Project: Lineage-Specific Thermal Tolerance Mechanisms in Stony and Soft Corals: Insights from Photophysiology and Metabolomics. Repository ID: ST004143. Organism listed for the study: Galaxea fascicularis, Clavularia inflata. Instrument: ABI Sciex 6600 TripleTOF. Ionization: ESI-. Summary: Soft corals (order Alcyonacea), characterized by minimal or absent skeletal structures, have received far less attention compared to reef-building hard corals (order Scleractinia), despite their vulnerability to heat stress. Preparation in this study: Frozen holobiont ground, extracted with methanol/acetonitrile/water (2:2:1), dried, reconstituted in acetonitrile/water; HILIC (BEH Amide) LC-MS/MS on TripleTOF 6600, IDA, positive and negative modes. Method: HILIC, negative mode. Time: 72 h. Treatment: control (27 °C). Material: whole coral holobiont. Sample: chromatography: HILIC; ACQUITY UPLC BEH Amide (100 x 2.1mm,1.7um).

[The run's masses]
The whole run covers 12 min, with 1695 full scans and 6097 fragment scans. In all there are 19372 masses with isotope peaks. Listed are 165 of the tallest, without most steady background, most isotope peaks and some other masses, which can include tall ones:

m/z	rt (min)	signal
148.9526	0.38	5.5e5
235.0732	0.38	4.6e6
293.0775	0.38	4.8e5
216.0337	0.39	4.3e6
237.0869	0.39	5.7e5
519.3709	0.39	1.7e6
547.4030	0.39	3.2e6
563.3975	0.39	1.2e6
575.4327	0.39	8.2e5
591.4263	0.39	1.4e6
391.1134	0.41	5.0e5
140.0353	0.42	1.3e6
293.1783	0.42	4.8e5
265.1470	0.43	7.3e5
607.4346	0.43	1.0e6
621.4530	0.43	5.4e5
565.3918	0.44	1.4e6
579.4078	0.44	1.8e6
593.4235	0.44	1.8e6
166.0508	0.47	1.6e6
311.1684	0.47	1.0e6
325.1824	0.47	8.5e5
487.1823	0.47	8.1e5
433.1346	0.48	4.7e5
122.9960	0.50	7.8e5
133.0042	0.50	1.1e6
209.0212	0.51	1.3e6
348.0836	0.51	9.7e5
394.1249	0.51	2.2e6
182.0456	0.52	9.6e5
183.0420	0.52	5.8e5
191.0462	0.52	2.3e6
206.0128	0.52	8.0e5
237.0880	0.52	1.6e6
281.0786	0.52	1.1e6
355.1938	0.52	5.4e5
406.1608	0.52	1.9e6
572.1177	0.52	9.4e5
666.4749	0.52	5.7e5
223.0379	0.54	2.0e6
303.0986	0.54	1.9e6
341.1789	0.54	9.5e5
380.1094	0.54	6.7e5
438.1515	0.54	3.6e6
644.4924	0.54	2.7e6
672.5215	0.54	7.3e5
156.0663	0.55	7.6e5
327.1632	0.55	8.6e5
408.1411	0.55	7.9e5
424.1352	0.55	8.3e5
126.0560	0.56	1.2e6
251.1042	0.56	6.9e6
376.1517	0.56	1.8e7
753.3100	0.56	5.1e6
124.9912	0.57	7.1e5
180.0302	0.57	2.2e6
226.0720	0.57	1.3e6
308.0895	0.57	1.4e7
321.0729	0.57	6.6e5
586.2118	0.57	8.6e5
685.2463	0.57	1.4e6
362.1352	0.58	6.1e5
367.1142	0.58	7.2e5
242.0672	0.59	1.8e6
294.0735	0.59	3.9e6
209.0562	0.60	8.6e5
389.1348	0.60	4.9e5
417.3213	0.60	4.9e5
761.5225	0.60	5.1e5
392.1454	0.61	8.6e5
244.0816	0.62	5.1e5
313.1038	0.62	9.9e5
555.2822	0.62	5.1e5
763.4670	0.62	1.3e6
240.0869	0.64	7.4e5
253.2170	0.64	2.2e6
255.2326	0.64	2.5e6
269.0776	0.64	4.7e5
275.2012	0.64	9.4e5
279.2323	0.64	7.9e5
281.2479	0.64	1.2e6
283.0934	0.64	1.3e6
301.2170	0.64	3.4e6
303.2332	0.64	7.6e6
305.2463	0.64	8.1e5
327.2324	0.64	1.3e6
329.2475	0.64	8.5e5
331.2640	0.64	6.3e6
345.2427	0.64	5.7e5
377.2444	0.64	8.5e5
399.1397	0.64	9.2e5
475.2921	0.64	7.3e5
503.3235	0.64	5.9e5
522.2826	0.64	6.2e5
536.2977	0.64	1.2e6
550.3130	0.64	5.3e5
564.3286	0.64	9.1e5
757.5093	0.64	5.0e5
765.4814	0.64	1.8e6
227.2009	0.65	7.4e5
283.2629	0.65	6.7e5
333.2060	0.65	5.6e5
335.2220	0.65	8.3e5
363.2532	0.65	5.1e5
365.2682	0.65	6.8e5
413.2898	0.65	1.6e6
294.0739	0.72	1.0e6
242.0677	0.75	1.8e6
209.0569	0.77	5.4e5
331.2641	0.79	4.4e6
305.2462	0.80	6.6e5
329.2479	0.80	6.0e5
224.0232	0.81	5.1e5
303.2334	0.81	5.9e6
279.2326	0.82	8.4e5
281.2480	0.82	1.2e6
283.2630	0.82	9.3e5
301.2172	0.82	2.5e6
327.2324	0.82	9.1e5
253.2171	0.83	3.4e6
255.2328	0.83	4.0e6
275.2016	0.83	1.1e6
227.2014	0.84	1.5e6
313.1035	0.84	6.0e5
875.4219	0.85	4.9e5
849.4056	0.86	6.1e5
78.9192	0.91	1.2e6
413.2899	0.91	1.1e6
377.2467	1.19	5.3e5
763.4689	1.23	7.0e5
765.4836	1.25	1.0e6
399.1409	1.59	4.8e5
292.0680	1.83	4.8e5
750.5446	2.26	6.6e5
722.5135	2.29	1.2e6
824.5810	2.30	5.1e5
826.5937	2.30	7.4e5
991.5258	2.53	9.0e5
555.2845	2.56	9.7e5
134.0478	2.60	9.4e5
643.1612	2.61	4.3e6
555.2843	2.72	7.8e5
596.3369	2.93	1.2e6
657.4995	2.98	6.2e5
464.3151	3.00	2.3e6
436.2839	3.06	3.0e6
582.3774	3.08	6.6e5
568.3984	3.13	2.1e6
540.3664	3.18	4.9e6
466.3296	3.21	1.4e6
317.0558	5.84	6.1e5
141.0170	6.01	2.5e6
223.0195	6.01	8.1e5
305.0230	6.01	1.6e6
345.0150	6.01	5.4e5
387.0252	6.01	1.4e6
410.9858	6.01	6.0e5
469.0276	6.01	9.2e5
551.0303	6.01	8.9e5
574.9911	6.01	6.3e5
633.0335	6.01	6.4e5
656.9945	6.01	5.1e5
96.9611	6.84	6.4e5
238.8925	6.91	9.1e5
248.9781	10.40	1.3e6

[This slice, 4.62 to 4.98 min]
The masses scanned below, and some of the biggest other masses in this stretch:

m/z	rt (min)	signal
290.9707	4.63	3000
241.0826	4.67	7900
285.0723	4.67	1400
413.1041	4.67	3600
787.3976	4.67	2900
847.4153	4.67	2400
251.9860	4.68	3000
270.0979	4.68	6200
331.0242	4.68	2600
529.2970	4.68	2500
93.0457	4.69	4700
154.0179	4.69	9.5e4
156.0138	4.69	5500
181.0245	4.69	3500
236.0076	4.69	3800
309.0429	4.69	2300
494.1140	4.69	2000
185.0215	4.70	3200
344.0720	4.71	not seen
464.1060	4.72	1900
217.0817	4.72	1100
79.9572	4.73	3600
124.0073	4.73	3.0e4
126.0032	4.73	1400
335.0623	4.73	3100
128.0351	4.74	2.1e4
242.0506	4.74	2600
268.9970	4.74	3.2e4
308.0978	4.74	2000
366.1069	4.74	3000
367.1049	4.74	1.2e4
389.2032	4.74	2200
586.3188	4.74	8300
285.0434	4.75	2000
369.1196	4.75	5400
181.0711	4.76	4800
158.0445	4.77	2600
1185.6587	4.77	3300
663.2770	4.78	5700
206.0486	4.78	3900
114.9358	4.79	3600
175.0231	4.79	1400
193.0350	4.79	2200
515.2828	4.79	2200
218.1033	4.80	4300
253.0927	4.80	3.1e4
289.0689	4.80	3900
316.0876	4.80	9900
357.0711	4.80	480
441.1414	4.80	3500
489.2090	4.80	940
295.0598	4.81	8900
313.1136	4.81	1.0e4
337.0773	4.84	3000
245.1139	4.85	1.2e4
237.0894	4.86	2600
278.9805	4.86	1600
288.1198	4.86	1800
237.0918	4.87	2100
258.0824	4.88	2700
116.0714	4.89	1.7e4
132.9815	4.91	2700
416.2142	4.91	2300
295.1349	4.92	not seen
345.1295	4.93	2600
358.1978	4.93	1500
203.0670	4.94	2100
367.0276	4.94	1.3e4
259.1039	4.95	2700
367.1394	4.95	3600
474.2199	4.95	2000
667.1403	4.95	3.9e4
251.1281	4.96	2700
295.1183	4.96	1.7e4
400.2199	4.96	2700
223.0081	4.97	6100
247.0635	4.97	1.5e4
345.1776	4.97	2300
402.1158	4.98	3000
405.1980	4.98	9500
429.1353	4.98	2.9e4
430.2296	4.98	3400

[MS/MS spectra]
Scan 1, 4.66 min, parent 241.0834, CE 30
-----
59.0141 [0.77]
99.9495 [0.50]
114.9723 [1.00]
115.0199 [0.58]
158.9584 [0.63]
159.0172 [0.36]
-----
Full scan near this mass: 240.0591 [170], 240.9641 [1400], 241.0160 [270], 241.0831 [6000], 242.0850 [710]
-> Ion formula probably C8H15O8-. What was isolated is the M+2 isotope of that ion.

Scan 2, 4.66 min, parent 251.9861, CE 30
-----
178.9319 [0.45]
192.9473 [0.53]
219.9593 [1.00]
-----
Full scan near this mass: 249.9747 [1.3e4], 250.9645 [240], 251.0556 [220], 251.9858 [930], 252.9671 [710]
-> Ion formula probably C5H7N3O5PS-. Estimated probability 0.60.
Peak assignments:
- 178.9319 C2N2O4PS- (C3H7NO lost)
- 192.9473 C3H2N2O4PS- (C2H5NO lost)
- 219.9593 C4H3N3O4PS- (CH4O lost)

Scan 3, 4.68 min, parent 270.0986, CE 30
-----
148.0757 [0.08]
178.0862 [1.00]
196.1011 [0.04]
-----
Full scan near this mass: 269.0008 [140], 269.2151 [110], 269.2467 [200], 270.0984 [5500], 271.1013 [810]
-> Ion formula probably C12H16NO6-. Estimated probability 0.51.
Possible structures for C11H15NO4 [M+HCOO]- (probability):
- Tetrahydroindol 2, Cn1cc(C=O)c2c1C(C)(O)C(O)CC2O 21%
- other 79%
Peak assignments:
- 148.0757 C9H10NO-
- 178.0862 C10H12NO2- (C2H4O4 lost)

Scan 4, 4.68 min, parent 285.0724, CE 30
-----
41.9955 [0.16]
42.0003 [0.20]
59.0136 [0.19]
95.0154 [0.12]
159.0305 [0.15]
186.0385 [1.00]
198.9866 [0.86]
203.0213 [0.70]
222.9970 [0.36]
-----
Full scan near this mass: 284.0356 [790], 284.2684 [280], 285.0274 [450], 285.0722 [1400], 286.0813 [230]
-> Formula candidates: C11H13N2O7- 0.60. Top candidate: [M-H]- of C11H14N2O7. Under C11H13N2O7-: assigned product ions: 203.0213 C7H7O7-, 186.0385 C7H8NO5-, 159.0305 C6H7O5-, 95.0154 C5H3O2-, 59.0136 C2H3O2-, 42.0003 CNO-.

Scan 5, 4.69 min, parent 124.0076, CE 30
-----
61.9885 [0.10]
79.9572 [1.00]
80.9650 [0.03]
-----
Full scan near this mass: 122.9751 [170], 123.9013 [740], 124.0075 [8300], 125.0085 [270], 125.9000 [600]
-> Composition C2H6NO3S-; not identified further. Estimated probability 0.99.

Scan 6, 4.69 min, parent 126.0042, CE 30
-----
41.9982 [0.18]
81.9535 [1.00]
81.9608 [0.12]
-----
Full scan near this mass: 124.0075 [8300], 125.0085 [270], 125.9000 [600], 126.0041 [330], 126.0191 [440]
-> Ion formula probably C2H6NO3S-. What was isolated is the M+2 isotope of that ion. The spectrum may be mixed.

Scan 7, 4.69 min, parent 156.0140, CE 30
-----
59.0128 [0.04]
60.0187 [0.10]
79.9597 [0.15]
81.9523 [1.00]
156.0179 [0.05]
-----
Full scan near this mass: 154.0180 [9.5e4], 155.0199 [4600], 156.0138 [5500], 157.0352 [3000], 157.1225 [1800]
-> Ion formula probably C3H8NO4S-. What was isolated is the M+2 isotope of that ion.

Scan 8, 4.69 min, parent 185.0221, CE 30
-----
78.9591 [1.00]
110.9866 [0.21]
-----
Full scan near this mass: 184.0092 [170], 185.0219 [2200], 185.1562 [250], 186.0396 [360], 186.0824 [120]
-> Likely inorganic or metal-containing ion. Estimated probability 0.80.

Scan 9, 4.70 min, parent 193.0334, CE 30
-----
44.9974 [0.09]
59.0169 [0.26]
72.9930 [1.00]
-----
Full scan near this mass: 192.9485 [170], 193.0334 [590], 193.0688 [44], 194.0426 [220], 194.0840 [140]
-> Ion formula probably C6H9O7-. Estimated probability 0.79.
Peak assignments:
- 44.9974 CHO2-
- 72.9930 C2HO3-

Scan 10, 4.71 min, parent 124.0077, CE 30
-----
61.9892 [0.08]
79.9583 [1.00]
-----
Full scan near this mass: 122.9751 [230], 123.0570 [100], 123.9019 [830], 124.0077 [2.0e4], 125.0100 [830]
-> Best structure, with high confidence: Taurine, NCCS(=O)(=O)O (C2H7NO3S, [M-H]-). Estimated probability 0.93.
Possible structures for C2H7NO3S [M-H]- (probability):
- Taurine, NCCS(=O)(=O)O 93%
- dimethylsulfamic acid, CN(C)S(=O)(=O)O 4%
- other 3%

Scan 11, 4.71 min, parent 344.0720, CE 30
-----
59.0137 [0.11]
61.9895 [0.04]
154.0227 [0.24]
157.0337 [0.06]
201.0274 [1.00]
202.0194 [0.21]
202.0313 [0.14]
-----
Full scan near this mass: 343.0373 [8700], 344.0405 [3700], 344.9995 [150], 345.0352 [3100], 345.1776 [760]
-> Ion formula probably C11H19ClNO9-. Another ion of the same compound would help confirm this. Estimated probability 0.54.
Peak assignments:
- 59.0137 C2H3O2-
- 202.0194 C3H8NO9-

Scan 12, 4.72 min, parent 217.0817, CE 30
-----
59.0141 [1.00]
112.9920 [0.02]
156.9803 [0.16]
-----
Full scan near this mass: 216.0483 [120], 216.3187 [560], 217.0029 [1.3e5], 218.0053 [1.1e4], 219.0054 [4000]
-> Formula candidates: C8H13N2O5- 0.42. By mass alone: 59.0141 C2H3O2-. The spectrum may be mixed.

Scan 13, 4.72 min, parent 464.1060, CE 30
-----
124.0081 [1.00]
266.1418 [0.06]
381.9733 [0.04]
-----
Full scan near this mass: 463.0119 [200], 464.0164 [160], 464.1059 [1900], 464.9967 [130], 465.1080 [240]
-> Formula candidates: C14H26NO14S- 0.74.

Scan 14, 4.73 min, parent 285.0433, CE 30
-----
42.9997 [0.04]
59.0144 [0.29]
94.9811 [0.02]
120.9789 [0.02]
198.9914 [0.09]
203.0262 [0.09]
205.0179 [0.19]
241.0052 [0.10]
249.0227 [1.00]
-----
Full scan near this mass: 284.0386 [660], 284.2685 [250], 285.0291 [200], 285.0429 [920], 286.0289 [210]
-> Precursor loses 2 H2O to 249.0227. By mass alone: 59.0144 C2H3O2-.

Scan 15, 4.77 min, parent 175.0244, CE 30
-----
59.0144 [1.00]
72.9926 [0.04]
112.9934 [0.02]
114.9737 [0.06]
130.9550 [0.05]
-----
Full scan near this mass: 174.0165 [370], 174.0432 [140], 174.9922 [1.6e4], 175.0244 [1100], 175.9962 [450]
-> Composition C6H7O6-; not identified further. A better scan would help confirm this. Estimated probability 0.97. The spectrum may be mixed.
Peak assignments:
- 59.0144 C2H3O2-

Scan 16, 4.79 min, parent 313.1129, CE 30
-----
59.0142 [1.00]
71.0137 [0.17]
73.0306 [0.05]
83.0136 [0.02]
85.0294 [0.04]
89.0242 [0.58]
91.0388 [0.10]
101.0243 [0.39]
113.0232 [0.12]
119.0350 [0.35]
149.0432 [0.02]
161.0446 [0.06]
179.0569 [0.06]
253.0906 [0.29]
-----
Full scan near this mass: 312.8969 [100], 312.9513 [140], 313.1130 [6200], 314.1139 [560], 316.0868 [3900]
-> Likely formula C9H18O8 ([M+CH3COO]-, ion C11H21O10-). Estimated probability 0.99.
Possible structures for C9H18O8 [M+CH3COO]- (probability):
- OCC(O)COC1OC(CO)C(O)C(O)C1O 27%
- 2-(alpha-galactosyl)glycerol, OCC(CO)OC1OC(CO)C(O)C(O)C1O 12%
- 3-(2,3-dihydroxypropoxy)-6-(hydroxymethyl)oxane-2,4,5-triol, OCC(O)COC1C(O)OC(CO)C(O)C1O 7%
- 6-(2,3-dihydroxypropoxymethyl)oxane-2,3,4,5-tetrol, OCC(O)COCC1OC(O)C(O)C(O)C1O 4%
- CC(O)(CO)OC1OC(CO)C(O)C(O)C1O 3%
- other 47%
Peak assignments:
- 59.0142 C2H3O2-
- 71.0137 C3H3O2-
- 73.0306 C3H5O2-
- 89.0242 C3H5O3-
- 91.0388 C3H7O3-
- 101.0243 C4H5O3-
- 113.0232 C5H5O3-
- 119.0350 C4H7O4-
- 161.0446 C6H9O5-
- 179.0569 C6H11O6-
- 253.0906 C9H17O8- (C2H4O2 lost)

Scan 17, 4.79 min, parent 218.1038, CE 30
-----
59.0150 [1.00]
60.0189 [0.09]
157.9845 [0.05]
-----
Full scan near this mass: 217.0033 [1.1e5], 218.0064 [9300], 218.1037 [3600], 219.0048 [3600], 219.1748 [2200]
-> Composition C9H16NO5-; not identified further. Estimated probability 0.98.
Peak assignments:
- 59.0150 C2H3O2-

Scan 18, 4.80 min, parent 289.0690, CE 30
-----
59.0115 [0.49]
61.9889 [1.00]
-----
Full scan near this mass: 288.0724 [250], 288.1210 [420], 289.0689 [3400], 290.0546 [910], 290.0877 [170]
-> Appears at about the same time as scan 16, and the two masses fit one molecule, C9H18O8, as [M+CH3COO]- there and [M+Cl]- here. The ion is then C9H18ClO8-.

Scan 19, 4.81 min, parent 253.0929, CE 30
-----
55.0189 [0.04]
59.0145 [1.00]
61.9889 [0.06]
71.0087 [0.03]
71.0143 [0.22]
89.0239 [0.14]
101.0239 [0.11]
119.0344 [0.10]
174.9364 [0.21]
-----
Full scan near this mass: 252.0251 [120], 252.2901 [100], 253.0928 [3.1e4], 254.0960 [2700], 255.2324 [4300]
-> Composition C9H17O8-; not identified further. Estimated probability 0.98.
Possible structures (probability):
- 2-(alpha-galactosyl)glycerol, OCC(CO)OC1OC(CO)C(O)C(O)C1O as [M-H]- 25%
- OCC(O)COC1OC(CO)C(O)C(O)C1O as [M-H]- 16%
- Eleutheroside C, CCOC1OC(CO)C(O)C(O)C1O as [M+HCOO]- 3%
- other 56%
Peak assignments:
- 59.0145 C2H3O2-
- 71.0143 C3H3O2-
- 89.0239 C3H5O3-
- 101.0239 C4H5O3-
- 119.0344 C4H7O4-

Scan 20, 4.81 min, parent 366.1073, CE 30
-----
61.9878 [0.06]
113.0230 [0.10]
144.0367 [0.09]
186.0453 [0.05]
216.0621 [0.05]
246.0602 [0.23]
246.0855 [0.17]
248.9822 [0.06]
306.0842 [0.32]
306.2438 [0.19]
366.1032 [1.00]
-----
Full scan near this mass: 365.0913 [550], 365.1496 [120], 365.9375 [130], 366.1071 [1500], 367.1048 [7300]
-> Precursor loses C2H4O2 to 306.0842, C6H12O6 to 186.0453.

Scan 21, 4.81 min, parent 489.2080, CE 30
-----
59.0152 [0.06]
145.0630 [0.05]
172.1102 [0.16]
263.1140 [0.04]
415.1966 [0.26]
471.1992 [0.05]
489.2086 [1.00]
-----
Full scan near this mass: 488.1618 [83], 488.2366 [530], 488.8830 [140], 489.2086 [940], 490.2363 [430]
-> Formula candidates: C21H33N2O11- 0.45. Precursor loses H2O to 471.1992. By mass alone: 59.0152 C2H3O2-.

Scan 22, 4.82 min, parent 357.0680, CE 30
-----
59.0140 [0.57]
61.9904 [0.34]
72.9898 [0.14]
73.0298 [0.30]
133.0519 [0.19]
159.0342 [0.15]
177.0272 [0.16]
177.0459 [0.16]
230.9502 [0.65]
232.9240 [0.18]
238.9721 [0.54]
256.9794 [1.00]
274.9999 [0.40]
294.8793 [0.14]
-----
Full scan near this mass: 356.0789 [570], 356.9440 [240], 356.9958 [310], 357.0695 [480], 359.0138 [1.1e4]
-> By mass alone: 73.0298 C3H5O2-, 59.0140 C2H3O2-. The spectrum may be mixed.

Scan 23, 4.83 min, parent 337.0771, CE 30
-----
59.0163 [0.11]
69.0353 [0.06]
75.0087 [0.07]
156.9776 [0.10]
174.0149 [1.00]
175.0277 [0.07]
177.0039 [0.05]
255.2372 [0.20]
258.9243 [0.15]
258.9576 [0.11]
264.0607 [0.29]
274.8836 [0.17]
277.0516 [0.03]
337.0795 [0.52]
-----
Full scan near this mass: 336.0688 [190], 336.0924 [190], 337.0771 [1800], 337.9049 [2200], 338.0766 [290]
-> Likely ascorbyl glucoside, O=C1OC(C(O)CO)C(O)=C1OC1OC(CO)C(O)C(O)C1O or a close isomer (C12H18O11, [M-H]-).

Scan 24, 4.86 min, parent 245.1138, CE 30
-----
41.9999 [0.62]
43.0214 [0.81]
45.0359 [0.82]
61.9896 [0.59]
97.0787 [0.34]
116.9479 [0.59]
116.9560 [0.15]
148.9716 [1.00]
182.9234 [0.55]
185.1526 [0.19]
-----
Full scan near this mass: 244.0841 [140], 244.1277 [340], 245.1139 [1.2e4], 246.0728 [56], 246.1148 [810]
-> By mass alone: 97.0787 C5H9N2-, 45.0359 C2H5O-.

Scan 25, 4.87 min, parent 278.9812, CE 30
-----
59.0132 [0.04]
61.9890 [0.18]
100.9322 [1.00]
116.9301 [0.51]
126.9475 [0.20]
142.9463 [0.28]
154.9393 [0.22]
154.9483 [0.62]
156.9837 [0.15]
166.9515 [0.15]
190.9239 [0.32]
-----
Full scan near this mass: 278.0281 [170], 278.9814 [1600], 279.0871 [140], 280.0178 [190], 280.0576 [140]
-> Likely inorganic or metal-containing ion. Estimated probability 0.80.

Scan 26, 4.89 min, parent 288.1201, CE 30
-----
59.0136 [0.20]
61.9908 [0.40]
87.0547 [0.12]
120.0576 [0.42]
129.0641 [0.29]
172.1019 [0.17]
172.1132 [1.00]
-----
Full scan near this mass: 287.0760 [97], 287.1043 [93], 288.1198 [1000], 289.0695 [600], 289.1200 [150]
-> By mass alone: 87.0547 C3H7N2O-, 59.0136 C2H3O2-.

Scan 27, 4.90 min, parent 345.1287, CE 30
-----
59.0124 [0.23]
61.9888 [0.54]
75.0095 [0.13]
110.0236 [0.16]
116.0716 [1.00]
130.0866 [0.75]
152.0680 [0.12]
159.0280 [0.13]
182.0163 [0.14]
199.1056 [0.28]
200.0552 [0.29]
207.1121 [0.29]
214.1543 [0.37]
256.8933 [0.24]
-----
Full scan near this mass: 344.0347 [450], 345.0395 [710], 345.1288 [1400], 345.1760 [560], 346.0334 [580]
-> By mass alone: 116.0716 C5H10NO2-, 75.0095 C2H3O3-, 59.0124 C2H3O2-.

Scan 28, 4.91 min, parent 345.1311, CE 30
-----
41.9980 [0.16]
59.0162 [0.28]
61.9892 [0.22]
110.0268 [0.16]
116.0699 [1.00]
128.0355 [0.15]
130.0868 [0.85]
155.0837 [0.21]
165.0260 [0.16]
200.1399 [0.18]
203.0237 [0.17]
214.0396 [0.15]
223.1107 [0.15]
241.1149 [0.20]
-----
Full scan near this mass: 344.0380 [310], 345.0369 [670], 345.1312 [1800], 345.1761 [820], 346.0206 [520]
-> By mass alone: 116.0699 C5H10NO2-.

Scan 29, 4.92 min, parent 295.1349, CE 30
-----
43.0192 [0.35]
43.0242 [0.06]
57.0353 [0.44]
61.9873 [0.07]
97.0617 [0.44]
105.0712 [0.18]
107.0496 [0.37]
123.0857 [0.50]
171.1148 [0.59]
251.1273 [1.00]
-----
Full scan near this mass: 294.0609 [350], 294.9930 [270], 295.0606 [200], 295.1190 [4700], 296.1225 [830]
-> By mass alone: 57.0353 C3H5O-, 43.0192 C2H3O-.

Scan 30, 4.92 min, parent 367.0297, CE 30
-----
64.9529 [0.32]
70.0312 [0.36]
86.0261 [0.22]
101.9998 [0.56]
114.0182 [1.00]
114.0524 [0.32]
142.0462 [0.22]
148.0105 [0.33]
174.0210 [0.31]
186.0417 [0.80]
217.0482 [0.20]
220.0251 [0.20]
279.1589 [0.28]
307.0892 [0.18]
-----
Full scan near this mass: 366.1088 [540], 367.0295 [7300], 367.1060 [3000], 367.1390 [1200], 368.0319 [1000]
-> By mass alone: 114.0182 C4H4NO3-, 86.0261 C3H4NO2-, 70.0312 C3H4NO-.

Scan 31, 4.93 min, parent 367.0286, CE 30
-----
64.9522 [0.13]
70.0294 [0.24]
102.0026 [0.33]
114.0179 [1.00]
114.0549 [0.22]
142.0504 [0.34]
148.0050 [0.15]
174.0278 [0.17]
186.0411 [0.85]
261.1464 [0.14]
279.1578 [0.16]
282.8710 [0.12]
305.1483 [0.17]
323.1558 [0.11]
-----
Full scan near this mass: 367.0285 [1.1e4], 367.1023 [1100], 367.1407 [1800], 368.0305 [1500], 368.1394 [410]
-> By mass alone: 114.0179 C4H4NO3-, 70.0294 C3H4NO-.

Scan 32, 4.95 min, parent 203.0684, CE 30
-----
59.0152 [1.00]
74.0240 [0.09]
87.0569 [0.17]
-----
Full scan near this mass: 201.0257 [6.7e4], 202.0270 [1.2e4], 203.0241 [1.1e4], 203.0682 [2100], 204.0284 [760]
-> Likely formula C7H12N2O5 ([M-H]-, ion C7H11N2O5-). Estimated probability 0.84. The spectrum may be mixed.
Peak assignments:
- 59.0152 C2H3O2-
- 74.0240 C2H4NO2-
- 87.0569 C3H7N2O-

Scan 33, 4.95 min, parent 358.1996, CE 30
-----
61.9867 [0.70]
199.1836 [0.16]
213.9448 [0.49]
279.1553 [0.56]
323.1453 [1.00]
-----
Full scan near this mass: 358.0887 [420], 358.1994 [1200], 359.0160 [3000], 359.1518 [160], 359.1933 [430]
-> Composition C16H28N3O6-; not identified further. A better scan would help confirm this. Much of the strong signal is not assigned to this ion.

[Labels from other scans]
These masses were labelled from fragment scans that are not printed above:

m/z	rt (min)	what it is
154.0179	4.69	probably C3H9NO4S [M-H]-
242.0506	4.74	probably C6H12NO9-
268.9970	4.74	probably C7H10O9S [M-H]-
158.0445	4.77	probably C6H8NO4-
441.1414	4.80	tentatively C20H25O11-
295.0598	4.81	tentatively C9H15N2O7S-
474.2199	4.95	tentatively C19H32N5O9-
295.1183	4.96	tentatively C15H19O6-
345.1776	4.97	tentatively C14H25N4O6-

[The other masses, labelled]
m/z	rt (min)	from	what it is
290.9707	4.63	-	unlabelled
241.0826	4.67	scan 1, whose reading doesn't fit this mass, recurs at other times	unlabelled (perhaps background, or a peak's tail)
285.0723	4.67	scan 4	unlabelled
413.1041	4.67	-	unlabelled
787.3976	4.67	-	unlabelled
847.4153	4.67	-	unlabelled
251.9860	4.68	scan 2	tentatively C5H7N3O5PS-
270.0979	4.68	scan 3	tentatively C12H16NO6-
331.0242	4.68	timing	probably [2M+Na-2H]- of the molecule that gives 154.0179 (C3H9NO4S)
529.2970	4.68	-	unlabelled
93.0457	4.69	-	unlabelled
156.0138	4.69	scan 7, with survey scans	probably an isotope peak of 154.0179
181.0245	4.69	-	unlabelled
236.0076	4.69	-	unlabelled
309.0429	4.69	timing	probably [2M-H]- of the molecule that gives 154.0179 (C3H9NO4S)
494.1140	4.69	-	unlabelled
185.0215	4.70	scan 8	probably an inorganic or metal-containing ion
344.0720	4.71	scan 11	tentatively C11H19ClNO9- (not in the survey scan, so doubtful)
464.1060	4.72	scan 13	unlabelled
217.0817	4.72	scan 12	unlabelled
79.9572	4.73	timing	probably an in-source fragment of the molecule that gives 124.0073 (Taurine)
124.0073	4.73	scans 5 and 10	Taurine, C2H7NO3S [M-H]-
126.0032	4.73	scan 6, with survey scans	probably an isotope peak of 124.0073
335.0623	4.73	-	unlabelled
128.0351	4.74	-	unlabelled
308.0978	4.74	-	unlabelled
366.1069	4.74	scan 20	unlabelled
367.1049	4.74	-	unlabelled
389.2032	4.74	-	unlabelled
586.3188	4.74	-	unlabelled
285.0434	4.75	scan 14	unlabelled
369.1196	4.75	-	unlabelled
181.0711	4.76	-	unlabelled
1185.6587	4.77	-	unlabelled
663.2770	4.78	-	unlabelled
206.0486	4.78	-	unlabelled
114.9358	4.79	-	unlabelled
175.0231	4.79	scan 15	probably C6H7O6- (the spectrum may be mixed)
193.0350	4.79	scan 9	tentatively C6H9O7-
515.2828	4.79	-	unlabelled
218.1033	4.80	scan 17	C9H16NO5-
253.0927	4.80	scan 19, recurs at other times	C9H17O8- (perhaps background, or a peak's tail)
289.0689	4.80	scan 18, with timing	probably [M+Cl]- of the molecule that gives 313.1136 (C9H18O8)
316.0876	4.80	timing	probably [M+NO3]- of the molecule that gives 313.1136 (C9H18O8)
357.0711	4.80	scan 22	unlabelled
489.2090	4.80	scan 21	unlabelled
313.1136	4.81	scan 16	probably C9H18O8 [M+CH3COO]-
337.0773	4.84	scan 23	likely ascorbyl glucoside or an isomer, C12H18O11 [M-H]-
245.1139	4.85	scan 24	unlabelled
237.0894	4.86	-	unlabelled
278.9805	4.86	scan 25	probably an inorganic or metal-containing ion
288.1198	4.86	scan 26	unlabelled
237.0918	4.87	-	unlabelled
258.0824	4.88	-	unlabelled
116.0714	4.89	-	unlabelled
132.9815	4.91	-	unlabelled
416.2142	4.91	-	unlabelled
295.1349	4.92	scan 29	unlabelled
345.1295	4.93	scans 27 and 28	unlabelled
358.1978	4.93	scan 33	probably C16H28N3O6- (the spectrum may be mixed)
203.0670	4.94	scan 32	probably C7H12N2O5 [M-H]- (the spectrum may be mixed)
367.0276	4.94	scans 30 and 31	unlabelled
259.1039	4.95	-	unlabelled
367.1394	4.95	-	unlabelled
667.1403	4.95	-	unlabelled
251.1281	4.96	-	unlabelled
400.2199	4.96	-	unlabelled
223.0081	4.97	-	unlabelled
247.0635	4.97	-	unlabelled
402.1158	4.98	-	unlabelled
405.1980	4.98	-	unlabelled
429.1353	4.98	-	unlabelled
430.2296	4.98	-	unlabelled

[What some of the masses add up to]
- At 4.69 min, 3 masses probably come from one molecule, C3H9NO4S: 154.0179 [M-H]-, 309.0429 [2M-H]- and 331.0242 [2M+Na-2H]-.
- At 4.73 min, 2 masses probably come from one molecule, Taurine (C2H7NO3S): 124.0073 [M-H]- and 79.9572 fragment.
- At 4.81 min, 3 masses probably come from one molecule, C9H18O8: 313.1136 [M+CH3COO]-, 289.0689 [M+Cl]- and 316.0876 [M+NO3]-.